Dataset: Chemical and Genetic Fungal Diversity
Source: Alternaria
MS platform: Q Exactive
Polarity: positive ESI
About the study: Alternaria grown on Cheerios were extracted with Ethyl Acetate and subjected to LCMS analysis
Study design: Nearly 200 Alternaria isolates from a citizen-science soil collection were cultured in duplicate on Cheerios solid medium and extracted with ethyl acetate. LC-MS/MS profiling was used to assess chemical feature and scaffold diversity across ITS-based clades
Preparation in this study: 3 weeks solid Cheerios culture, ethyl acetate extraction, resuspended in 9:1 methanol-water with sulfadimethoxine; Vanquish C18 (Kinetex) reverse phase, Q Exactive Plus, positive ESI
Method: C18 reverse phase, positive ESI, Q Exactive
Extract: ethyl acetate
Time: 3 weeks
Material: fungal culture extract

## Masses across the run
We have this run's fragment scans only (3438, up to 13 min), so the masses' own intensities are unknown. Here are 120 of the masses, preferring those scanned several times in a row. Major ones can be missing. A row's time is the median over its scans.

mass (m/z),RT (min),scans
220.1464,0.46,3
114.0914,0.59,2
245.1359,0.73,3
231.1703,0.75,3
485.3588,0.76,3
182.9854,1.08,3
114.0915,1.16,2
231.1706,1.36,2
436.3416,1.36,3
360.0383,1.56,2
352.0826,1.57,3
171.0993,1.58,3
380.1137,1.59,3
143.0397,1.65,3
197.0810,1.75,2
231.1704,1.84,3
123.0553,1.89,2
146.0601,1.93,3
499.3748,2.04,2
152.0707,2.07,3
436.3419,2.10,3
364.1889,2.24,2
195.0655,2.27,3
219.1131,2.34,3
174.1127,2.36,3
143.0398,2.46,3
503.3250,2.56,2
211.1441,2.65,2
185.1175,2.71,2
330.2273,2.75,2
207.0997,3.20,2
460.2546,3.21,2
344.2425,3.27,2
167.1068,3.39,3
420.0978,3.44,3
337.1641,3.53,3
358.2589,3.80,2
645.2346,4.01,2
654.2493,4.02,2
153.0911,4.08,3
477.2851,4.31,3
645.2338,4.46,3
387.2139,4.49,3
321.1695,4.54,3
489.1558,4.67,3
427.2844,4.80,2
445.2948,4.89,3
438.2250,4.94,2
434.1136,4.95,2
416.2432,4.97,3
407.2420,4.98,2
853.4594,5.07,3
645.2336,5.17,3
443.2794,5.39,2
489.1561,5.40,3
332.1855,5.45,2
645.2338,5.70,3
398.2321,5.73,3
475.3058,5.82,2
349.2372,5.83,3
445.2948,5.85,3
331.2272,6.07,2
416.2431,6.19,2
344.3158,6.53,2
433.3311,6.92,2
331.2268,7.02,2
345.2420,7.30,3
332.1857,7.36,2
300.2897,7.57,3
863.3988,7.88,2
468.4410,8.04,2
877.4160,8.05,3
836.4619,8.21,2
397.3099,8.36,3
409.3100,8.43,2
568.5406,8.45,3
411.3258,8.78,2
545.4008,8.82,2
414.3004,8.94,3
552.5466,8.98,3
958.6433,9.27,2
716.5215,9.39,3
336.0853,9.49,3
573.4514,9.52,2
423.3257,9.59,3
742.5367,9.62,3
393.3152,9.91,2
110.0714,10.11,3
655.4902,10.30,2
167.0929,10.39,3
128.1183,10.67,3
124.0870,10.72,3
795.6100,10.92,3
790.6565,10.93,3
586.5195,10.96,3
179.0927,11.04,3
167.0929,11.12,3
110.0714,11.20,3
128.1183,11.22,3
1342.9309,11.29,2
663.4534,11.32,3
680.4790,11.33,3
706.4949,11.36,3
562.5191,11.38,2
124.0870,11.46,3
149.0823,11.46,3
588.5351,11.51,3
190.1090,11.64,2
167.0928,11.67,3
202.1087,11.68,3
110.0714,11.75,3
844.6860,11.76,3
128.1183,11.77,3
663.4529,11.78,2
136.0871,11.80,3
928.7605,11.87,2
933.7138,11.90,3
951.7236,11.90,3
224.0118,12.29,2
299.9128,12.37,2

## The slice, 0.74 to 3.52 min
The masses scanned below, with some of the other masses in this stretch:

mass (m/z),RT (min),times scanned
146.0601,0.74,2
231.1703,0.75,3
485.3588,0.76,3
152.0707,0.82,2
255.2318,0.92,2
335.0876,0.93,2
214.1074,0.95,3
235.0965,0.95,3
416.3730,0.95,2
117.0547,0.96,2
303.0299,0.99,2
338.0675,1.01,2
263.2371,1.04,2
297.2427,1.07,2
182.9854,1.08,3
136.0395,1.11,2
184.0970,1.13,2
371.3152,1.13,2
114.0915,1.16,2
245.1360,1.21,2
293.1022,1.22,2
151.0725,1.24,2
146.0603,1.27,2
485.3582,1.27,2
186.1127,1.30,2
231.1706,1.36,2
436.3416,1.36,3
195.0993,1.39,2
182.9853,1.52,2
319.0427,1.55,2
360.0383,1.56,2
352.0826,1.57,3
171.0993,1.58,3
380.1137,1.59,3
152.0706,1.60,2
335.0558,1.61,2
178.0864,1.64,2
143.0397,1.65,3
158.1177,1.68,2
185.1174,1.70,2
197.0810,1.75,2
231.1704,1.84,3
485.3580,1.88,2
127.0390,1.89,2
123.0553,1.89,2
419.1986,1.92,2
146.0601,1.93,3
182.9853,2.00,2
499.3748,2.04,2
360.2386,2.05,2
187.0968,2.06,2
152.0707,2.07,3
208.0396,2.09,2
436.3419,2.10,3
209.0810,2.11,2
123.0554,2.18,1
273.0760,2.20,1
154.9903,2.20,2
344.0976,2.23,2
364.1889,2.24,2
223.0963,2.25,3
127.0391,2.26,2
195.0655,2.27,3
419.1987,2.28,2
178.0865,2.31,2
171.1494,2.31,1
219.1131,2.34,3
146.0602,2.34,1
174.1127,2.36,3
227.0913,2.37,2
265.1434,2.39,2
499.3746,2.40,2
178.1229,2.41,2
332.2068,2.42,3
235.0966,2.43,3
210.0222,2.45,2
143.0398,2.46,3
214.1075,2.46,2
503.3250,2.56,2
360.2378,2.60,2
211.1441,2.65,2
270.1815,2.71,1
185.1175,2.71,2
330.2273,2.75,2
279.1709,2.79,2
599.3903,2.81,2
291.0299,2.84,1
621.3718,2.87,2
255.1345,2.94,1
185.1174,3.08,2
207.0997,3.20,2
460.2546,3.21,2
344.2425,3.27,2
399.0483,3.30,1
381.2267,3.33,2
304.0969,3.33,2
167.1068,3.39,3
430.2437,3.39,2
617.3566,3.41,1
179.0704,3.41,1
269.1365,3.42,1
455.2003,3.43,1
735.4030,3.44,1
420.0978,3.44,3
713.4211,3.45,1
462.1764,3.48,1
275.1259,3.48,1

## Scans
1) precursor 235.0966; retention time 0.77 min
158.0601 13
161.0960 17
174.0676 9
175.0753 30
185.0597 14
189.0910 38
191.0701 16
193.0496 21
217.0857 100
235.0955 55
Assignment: Likely formula C13H14O4 ([M+H]+, ion C13H15O4+). Estimated probability 0.82.
Annotated peaks: 161.0960: C11H13O+ (C2H2O3 lost); 175.0753: C11H11O2+ (C2H4O2 lost); 185.0597: C12H9O2+; 189.0910: C12H13O2+ (CH2O2 lost); 191.0701: C11H11O3+ (C2H4O lost); 193.0496: C10H9O4+ (C3H6 lost); 217.0857: C13H13O3+ (H2O lost); 235.0955: precursor

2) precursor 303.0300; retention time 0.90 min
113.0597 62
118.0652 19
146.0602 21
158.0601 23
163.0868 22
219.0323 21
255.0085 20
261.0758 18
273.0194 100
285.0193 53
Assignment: Likely formula C12H12Cl2N2O3 ([M+H]+, ion C12H13Cl2N2O3+). Estimated probability 0.92.
Annotated peaks: 113.0597: C6H9O2+; 118.0652: C8H8N+; 146.0602: C9H8NO+; 158.0601: C10H8NO+; 163.0868: C9H11N2O+; 219.0323: C11H8ClN2O+; 255.0085: C11H9Cl2N2O+ (CH4O2 lost); 273.0194: C11H11Cl2N2O2+ (CH2O lost); 285.0193: C12H11Cl2N2O2+ (H2O lost)

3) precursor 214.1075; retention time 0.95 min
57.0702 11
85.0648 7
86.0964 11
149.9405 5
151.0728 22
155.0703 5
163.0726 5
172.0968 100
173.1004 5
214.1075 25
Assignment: The ion is C10H16NO4+. Estimated probability 1.00.
Annotated peaks: 57.0702: C4H9+; 85.0648: C5H9O+; 86.0964: C5H12N+; 155.0703: C8H11O3+ (C2H5NO lost); 172.0968: C8H14NO3+ (C2H2O lost); 214.1075: precursor

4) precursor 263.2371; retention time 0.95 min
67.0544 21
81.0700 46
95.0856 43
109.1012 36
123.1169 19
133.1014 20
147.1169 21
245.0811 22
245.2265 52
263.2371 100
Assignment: The ion is C18H31O+. Estimated probability 1.00. Likely class: Fatty Acyls.
Annotated peaks: 67.0544: C5H7+; 81.0700: C6H9+; 95.0856: C7H11+; 109.1012: C8H13+; 123.1169: C9H15+; 133.1014: C10H13+; 147.1169: C11H15+; 245.2265: C18H29+ (H2O lost); 263.2371: precursor

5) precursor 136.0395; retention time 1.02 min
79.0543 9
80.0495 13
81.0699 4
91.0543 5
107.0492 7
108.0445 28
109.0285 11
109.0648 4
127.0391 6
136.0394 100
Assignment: The ion is C7H6NO2+. Estimated probability 0.98.
Annotated peaks: 80.0495: C5H6N+ (C2O2 lost); 108.0445: C6H6NO+ (CO lost); 109.0285: C6H5O2+ (HCN lost); 136.0394: precursor

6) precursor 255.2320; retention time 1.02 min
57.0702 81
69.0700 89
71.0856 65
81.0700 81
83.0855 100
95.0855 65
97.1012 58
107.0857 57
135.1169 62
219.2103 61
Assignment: The ion is best explained as C16H31O2+.
Annotated peaks: 57.0702: C4H9+; 69.0700: C5H9+; 71.0856: C5H11+; 81.0700: C6H9+; 83.0855: C6H11+; 95.0855: C7H11+; 97.1012: C7H13+; 107.0857: C8H11+; 135.1169: C10H15+; 219.2103: C16H27+ (2 H2O lost)

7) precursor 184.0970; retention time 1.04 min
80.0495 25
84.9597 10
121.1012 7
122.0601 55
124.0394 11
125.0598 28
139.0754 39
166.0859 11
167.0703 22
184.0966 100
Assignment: The ion is C9H14NO3+. Estimated probability 0.99.
Annotated peaks: 80.0495: C5H6N+; 122.0601: C7H8NO+ (C2H6O2 lost); 124.0394: C6H6NO2+ (C3H8O lost); 125.0598: C7H9O2+ (C2H5NO lost); 139.0754: C8H11O2+ (CH3NO lost); 166.0859: C9H12NO2+ (H2O lost); 167.0703: C9H11O3+ (NH3 lost); 184.0966: precursor

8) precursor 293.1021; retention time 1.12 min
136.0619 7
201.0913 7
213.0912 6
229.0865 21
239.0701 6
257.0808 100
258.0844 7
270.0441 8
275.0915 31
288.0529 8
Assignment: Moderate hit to Altenuene, COc1cc(O)c2c(c1)C1=CC(O)C(O)CC1(C)OC2=O; C15H16O6 as [M+H]+. The formula is firmer than the structure.
Annotated peaks: 201.0913: C13H13O2+ (C2H4O4 lost); 213.0912: C14H13O2+ (CH4O4 lost); 229.0865: C14H13O3+ (CH2O2 + H2O lost); 239.0701: C15H11O3+ (3 H2O lost); 257.0808: C15H13O4+ (2 H2O lost); 275.0915: C15H15O5+ (H2O lost)

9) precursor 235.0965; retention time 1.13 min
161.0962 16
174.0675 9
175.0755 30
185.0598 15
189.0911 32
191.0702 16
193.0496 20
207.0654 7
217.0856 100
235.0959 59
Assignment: Likely formula C13H14O4 ([M+H]+, ion C13H15O4+). Estimated probability 0.83.
Annotated peaks: 161.0962: C11H13O+ (C2H2O3 lost); 175.0755: C11H11O2+ (C2H4O2 lost); 185.0598: C12H9O2+; 189.0911: C12H13O2+ (CH2O2 lost); 191.0702: C11H11O3+ (C2H4O lost); 193.0496: C10H9O4+ (C3H6 lost); 207.0654: C11H11O4+ (C2H4 lost); 217.0856: C13H13O3+ (H2O lost); 235.0959: precursor

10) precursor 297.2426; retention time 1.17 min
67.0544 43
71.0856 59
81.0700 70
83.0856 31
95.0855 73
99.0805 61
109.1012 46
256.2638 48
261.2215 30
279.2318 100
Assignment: The ion is C18H33O3+. Estimated probability 1.00.
Annotated peaks: 67.0544: C5H7+; 71.0856: C5H11+; 81.0700: C6H9+; 83.0856: C6H11+; 95.0855: C7H11+; 99.0805: C6H11O+; 109.1012: C8H13+; 261.2215: C18H29O+ (2 H2O lost); 279.2318: C18H31O2+ (H2O lost)

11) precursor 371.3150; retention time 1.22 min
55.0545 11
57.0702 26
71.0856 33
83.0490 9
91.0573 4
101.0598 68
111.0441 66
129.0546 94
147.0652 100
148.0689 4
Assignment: [M+H]+, C22H42O4, CCCCC(CC)COC(=O)CCCCC(=O)OCC(CC)CCCC, Di(2-ethylhexyl) adipate [level 2].
Annotated peaks: 55.0545: C4H7+; 57.0702: C4H9+ (piece *CCCC); 71.0856: C5H11+; 83.0490: C5H7O+; 101.0598: C5H9O2+; 111.0441: C6H7O2+; 129.0546: C6H9O3+; 147.0652: C6H11O4+

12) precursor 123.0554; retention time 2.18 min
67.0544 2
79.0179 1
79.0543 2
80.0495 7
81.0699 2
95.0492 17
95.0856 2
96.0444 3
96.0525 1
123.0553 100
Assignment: The ion is C6H7N2O+.

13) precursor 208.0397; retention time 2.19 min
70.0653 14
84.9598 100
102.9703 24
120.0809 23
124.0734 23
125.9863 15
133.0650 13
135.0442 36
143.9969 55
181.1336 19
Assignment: Likely inorganic or metal-containing ion. This scan alone may not settle the call. Estimated probability 0.78.

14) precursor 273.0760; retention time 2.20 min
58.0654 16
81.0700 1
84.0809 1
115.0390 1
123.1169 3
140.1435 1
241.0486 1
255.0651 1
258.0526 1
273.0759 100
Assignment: Ion formula probably C15H13O5+.

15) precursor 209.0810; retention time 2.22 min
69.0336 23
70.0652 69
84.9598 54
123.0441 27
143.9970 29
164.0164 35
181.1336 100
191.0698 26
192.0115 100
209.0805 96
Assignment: Neutral losses: H2O to 191.0698. Fragments with one fitting formula: 123.0441 C7H7O2+, 70.0652 C4H8N+, 69.0336 C4H5O+. Often a marker: 70.0652 (proline immonium); isomers are possible. Formula: undetermined. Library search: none.

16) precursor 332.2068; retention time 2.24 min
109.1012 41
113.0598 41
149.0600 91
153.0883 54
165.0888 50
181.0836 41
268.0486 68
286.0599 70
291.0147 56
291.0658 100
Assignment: Ion formula probably C16H30NO6+. This scan alone may not settle the call. Much of the strong signal is not assigned to this ion.

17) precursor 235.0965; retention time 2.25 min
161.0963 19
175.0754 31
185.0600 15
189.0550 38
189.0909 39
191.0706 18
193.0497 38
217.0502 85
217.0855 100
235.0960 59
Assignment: Likely formula C13H14O4 ([M+H]+, ion C13H15O4+). Estimated probability 0.83.
Annotated peaks: 161.0963: C11H13O+ (C2H2O3 lost); 175.0754: C11H11O2+ (C2H4O2 lost); 185.0600: C12H9O2+; 189.0550: C11H9O3+ (C2H6O lost); 189.0909: C12H13O2+ (CH2O2 lost); 191.0706: C11H11O3+ (C2H4O lost); 193.0497: C10H9O4+ (C3H6 lost); 217.0855: C13H13O3+ (H2O lost); 235.0960: precursor

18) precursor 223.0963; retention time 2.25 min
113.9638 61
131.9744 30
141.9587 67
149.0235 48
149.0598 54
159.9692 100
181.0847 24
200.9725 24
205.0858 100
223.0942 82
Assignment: Neutral losses: H2O to 205.0858, C2H2O to 181.0847. Formula: undetermined. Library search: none.

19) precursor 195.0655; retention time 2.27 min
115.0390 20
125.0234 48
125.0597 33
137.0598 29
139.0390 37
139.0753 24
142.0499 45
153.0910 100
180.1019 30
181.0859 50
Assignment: Likely formula C10H10O4 ([M+H]+, ion C10H11O4+). Much of the strong signal is not assigned to this ion.

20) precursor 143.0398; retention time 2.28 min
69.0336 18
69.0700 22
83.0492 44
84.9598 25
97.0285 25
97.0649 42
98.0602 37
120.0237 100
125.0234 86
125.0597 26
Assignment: Fragments with one fitting formula: 98.0602 C5H8NO+, 97.0649 C6H9O+, 83.0492 C5H7O+, 69.0700 C5H9+, 69.0336 C4H5O+. Formula: undetermined. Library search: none.

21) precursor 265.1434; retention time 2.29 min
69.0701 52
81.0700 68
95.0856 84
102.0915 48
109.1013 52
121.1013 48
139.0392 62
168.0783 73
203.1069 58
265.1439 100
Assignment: Likely formula C15H20O4 ([M+H]+, ion C15H21O4+). Estimated probability 0.89.
Annotated peaks: 69.0701: C5H9+; 81.0700: C6H9+; 95.0856: C7H11+; 109.1013: C8H13+; 139.0392: C7H7O3+; 168.0783: C9H12O3+•; 203.1069: C13H15O2+ (C2H6O2 lost); 265.1439: precursor

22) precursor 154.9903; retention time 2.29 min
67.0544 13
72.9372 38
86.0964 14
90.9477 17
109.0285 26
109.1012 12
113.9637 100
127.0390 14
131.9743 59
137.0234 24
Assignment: Probably not a sample metabolite as such: iron adduct ion, FeC4H7N2O+. Estimated probability 0.93.

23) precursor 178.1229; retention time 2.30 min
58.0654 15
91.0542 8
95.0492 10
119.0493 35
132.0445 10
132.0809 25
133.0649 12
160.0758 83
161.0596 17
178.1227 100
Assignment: The ion is C11H16NO+. This scan alone may not settle the call.

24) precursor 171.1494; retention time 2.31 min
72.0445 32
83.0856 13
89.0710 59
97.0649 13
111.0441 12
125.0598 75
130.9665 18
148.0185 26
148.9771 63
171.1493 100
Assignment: Ion formula probably C9H19N2O+.

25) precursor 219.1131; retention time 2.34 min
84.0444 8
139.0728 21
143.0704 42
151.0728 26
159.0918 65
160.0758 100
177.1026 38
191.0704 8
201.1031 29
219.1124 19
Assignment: Likely formula C12H14N2O2 ([M+H]+, ion C12H15N2O2+). Estimated probability 0.82. Likely class: Indoles and derivatives.
Annotated peaks: 84.0444: C4H6NO+; 159.0918: C10H11N2+ (C2H4O2 lost); 160.0758: C10H10NO+ (C2H5NO lost); 177.1026: C10H13N2O+ (C2H2O lost); 201.1031: C12H13N2O+ (H2O lost); 219.1124: precursor

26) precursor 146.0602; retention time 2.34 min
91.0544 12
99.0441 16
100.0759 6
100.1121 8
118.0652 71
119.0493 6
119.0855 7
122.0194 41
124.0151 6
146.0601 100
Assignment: Ion formula probably C9H8NO+. Estimated probability 0.88.
Annotated peaks: 91.0544: C7H7+ (C2HNO lost); 118.0652: C8H8N+ (CO lost); 119.0493: C8H7O+ (HCN lost); 146.0601: precursor

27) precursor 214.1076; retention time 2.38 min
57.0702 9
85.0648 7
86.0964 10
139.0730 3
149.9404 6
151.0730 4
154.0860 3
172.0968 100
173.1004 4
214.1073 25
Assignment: Likely formula C10H15NO4 ([M+H]+, ion C10H16NO4+). Estimated probability 0.71.
Annotated peaks: 57.0702: C4H9+; 85.0648: C5H9O+; 86.0964: C5H12N+; 172.0968: C8H14NO3+ (C2H2O lost); 214.1073: precursor

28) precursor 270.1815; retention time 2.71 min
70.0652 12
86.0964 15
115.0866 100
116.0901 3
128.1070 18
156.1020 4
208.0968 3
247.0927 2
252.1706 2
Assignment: Likely formula C13H23N3O3 ([M+H]+, ion C13H24N3O3+). Estimated probability 0.76. Likely class: Carboxylic acids and derivatives.
Annotated peaks: 70.0652: C4H8N+; 86.0964: C5H12N+; 115.0866: C5H11N2O+; 128.1070: C7H14NO+; 156.1020: C8H14NO2+

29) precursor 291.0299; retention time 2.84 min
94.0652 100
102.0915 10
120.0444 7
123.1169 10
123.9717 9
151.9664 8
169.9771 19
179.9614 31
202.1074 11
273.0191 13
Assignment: Likely formula C11H12Cl2N2O3 ([M+H]+, ion C11H13Cl2N2O3+). Estimated probability 0.95.
Annotated peaks: 94.0652: C6H8N+; 102.0915: C5H12NO+; 120.0444: C7H6NO+; 123.9717: C3H4Cl2N+; 151.9664: C4H4Cl2NO+; 169.9771: C4H6Cl2NO2+; 179.9614: C5H4Cl2NO2+; 273.0191: C11H11Cl2N2O2+ (H2O lost)
Candidates for C11H12Cl2N2O3 [M+H]+, with the chance of each: Nc1ccc(C(=O)C(CO)NC(=O)C(Cl)Cl)cc1 0.13; O=C(NC(CO)C(=O)Nc1ccccc1)C(Cl)Cl (in silico) 0.11; none of these 0.76

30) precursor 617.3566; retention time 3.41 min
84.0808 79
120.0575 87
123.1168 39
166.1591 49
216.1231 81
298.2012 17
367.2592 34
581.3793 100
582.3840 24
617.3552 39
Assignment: Neutral losses: HCl to 581.3793. Fragments with one fitting formula: 166.1591 C11H20N+, 123.1168 C9H15+, 84.0808 C5H10N+. Often a marker: 84.0808 (lysine or pipecolate immonium); isomers are possible. Formula: undetermined. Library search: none.

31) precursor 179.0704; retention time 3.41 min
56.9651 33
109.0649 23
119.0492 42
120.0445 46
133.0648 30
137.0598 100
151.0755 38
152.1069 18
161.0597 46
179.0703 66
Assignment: Likely formula C10H10O3 ([M+H]+, ion C10H11O3+). Estimated probability 0.86.
Annotated peaks: 109.0649: C7H9O+ (C3H2O2 lost); 119.0492: C8H7O+ (C2H4O2 lost); 133.0648: C9H9O+ (CH2O2 lost); 137.0598: C8H9O2+ (C2H2O lost); 151.0755: C9H11O2+ (CO lost); 161.0597: C10H9O2+ (H2O lost); 179.0703: precursor

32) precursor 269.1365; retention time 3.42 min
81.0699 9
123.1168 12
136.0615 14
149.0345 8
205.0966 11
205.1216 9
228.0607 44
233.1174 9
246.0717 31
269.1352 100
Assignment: Neutral losses: CH2O2 + H2O to 205.1216. Fragments with one fitting formula: 136.0615 C5H6N5+, 123.1168 C9H15+, 81.0699 C6H9+. Often a marker: 136.0615 (protonated adenine); isomers are possible. Formula: undetermined. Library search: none.

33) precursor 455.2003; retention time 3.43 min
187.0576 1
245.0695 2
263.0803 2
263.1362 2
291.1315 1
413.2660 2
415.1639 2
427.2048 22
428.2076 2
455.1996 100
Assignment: Ion formula probably C19H32N2NaO9+. Estimated probability 0.51.
Annotated peaks: 187.0576: C6H12NaO5+; 263.1362: C12H20N2NaO3+; 291.1315: C13H20N2NaO4+; 427.2048: C18H32N2NaO8+ (CO lost); 455.1996: precursor

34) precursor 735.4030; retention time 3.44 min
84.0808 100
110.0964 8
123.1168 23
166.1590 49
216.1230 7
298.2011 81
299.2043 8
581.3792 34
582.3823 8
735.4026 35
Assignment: Fragments with one fitting formula: 166.1590 C11H20N+, 123.1168 C9H15+, 110.0964 C7H12N+, 84.0808 C5H10N+. Often a marker: 84.0808 (lysine or pipecolate immonium); isomers are possible. Formula: undetermined. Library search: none.

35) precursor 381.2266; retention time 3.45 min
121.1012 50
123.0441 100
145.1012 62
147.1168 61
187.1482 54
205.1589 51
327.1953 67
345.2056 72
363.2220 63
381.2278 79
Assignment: Neutral losses: 2 H2O to 345.2056, 3 H2O to 327.1953. Fragments with one fitting formula: 147.1168 C11H15+, 145.1012 C11H13+, 123.0441 C7H7O2+. Formula: undetermined. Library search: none.

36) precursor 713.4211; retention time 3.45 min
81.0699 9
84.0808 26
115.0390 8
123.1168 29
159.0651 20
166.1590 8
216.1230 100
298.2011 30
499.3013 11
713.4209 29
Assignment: Ion formula probably C36H61N2O12+. Estimated probability 0.67.
Annotated peaks: 81.0699: C6H9+; 84.0808: C5H10N+; 115.0390: C5H7O3+; 123.1168: C9H15+; 159.0651: C7H11O4+; 166.1590: C11H20N+; 216.1230: C10H18NO4+; 298.2011: C16H28NO4+; 499.3013: C25H43N2O8+; 713.4209: precursor

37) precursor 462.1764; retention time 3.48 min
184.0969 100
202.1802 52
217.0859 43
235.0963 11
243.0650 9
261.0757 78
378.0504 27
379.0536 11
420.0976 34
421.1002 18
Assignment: Likely formula C23H27NO9 ([M+H]+, ion C23H28NO9+). Estimated probability 0.80.
Annotated peaks: 184.0969: C9H14NO3+; 217.0859: C13H13O3+; 235.0963: C13H15O4+; 243.0650: C14H11O4+; 261.0757: C14H13O5+

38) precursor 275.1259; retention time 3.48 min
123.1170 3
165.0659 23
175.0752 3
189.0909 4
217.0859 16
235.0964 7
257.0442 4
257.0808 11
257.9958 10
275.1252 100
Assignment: Ion formula probably C14H20NaO4+. Another ion of the same compound would help confirm this.

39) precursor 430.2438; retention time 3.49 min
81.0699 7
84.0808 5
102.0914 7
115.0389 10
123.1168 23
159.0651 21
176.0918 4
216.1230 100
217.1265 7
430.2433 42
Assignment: [M+H]+ of C21H35NO8, probably COC(=O)CCC(=O)OCCN1C(C)(C)CC(OC(=O)CCC(=O)OC)CC1(C)C. Estimated probability 0.78. Likely class: Carboxylic acids and derivatives.
Annotated peaks: 81.0699: C6H9+; 84.0808: C5H10N+ tetrahydropyridinium (piperidine type); 102.0914: C5H12NO+; 115.0389: C5H7O3+ (piece *C(=O)CCC(=O)OC); 123.1168: C9H15+; 159.0651: C7H11O4+ (piece *CCOC(=O)CCC(=O)OC); 176.0918: C7H14NO4+; 216.1230: C10H18NO4+; 430.2433: precursor
Candidates for C21H35NO8 [M+H]+, with the chance of each: COC(=O)CCC(=O)OCCN1C(C)(C)CC(OC(=O)CCC(=O)OC)CC1(C)C 0.78; none of these 0.22

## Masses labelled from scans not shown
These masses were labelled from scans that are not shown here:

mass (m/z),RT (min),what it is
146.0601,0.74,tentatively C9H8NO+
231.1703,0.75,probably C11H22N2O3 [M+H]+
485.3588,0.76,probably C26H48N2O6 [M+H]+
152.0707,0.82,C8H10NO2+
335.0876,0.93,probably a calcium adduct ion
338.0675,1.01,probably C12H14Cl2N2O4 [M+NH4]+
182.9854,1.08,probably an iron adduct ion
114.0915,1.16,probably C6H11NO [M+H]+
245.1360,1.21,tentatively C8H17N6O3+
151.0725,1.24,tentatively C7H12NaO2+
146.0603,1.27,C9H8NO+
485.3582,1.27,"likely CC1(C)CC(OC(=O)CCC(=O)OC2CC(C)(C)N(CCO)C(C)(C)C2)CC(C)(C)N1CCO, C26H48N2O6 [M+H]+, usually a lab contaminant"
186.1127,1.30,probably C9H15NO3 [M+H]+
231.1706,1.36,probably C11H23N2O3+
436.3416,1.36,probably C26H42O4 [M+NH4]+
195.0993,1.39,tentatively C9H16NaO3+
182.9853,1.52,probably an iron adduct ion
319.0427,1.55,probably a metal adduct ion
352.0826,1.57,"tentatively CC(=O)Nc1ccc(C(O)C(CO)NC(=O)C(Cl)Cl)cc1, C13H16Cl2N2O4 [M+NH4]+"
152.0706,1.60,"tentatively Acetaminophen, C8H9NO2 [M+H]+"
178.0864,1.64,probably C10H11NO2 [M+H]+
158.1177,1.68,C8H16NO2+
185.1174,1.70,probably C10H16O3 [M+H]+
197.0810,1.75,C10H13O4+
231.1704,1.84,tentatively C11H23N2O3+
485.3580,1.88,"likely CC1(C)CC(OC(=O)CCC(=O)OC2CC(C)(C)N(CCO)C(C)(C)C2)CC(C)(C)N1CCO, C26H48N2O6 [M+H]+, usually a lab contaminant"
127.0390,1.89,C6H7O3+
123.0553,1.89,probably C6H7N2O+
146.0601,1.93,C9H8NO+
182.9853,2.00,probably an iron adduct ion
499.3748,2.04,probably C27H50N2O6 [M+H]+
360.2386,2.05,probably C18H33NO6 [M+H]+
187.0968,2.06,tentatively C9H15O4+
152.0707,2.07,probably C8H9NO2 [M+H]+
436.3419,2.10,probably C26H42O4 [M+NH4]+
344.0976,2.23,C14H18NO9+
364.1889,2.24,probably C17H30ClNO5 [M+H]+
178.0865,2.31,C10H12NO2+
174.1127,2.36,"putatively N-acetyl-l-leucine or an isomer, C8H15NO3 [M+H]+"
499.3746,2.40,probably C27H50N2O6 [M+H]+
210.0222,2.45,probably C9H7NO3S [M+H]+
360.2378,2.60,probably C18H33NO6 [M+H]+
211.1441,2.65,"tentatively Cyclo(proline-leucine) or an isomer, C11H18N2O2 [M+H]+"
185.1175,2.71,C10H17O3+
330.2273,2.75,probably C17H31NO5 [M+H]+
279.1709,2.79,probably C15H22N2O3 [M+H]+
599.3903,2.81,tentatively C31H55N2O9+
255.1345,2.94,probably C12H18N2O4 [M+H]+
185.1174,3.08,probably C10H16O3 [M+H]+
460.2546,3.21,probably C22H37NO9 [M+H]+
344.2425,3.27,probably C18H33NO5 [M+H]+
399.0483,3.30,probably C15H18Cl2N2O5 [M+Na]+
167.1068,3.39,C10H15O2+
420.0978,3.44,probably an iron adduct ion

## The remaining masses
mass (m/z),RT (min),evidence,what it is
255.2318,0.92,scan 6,C16H31O2+
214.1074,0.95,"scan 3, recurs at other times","C10H16NO4+ (perhaps background, or a peak's tail)"
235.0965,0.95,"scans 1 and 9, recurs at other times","probably C13H14O4 [M+H]+ (perhaps background, or a peak's tail)"
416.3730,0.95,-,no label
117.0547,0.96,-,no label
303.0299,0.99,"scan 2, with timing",probably [M+H-H2O]+ of the molecule that gives 338.0675 (C12H14Cl2N2O4)
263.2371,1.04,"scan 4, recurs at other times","C18H31O+ (perhaps background, or a peak's tail)"
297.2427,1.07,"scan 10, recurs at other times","C18H33O3+ (perhaps background, or a peak's tail)"
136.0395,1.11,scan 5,C7H6NO2+
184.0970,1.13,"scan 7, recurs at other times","C9H14NO3+ (perhaps background, or a peak's tail)"
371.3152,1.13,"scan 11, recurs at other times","putatively Di(2-ethylhexyl) adipate, C22H42O4 [M+H]+, usually a lab contaminant (perhaps background, or a peak's tail)"
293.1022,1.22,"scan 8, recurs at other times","tentatively Altenuene or an isomer, C15H16O6 [M+H]+ (perhaps background, or a peak's tail)"
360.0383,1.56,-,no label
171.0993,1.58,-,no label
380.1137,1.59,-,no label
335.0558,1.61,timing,probably [M+H]+ of the molecule that gives 352.0826 (tentatively CC(=O)Nc1ccc(C(O)C(CO)NC(=O)C(Cl)Cl)cc1)
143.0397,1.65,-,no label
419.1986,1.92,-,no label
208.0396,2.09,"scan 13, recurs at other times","probably an inorganic or metal-containing ion (perhaps background, or a peak's tail)"
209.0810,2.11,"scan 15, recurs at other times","no label (perhaps background, or a peak's tail)"
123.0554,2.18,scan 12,probably C6H7N2O+
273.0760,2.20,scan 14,tentatively C15H13O5+
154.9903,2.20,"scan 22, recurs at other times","probably an iron adduct ion (perhaps background, or a peak's tail)"
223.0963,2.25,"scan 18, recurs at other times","no label (perhaps background, or a peak's tail)"
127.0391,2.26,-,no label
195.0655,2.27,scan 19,probably C10H10O4 [M+H]+ (the spectrum may be mixed)
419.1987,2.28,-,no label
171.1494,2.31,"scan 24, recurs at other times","tentatively C9H19N2O+ (perhaps background, or a peak's tail)"
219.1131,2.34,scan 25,probably C12H14N2O2 [M+H]+
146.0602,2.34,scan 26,tentatively C9H8NO+
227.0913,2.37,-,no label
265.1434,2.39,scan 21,probably C15H20O4 [M+H]+
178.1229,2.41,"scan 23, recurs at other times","probably C11H16NO+ (perhaps background, or a peak's tail)"
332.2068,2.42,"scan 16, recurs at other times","tentatively C16H30NO6+ (the spectrum may be mixed) (perhaps background, or a peak's tail)"
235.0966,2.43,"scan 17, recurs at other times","probably C13H14O4 [M+H]+ (perhaps background, or a peak's tail)"
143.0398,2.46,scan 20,no label
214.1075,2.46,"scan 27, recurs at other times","probably C10H15NO4 [M+H]+ (perhaps background, or a peak's tail)"
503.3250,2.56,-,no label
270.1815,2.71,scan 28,probably C13H23N3O3 [M+H]+
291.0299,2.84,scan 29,probably C11H12Cl2N2O3 [M+H]+
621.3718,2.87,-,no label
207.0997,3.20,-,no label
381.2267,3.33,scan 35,no label
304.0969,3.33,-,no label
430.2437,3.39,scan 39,"likely COC(=O)CCC(=O)OCCN1C(C)(C)CC(OC(=O)CCC(=O)OC)CC1(C)C, C21H35NO8 [M+H]+, usually a lab contaminant"
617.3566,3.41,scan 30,no label
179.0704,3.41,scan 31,probably C10H10O3 [M+H]+
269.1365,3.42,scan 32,no label
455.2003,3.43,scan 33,tentatively C19H32N2NaO9+
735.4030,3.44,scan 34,no label
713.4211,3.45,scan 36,tentatively C36H61N2O12+
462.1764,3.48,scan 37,probably C23H27NO9 [M+H]+
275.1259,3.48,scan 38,tentatively C14H20NaO4+

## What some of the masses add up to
- At 1.01 min, 2 masses probably come from one molecule, C12H14Cl2N2O4: 338.0675 [M+NH4]+ and 303.0299 [M+H-H2O]+.
- At 1.57 min, 2 masses probably come from one molecule, tentatively CC(=O)Nc1ccc(C(O)C(CO)NC(=O)C(Cl)Cl)cc1 (C13H16Cl2N2O4): 352.0826 [M+NH4]+ and 335.0558 [M+H]+.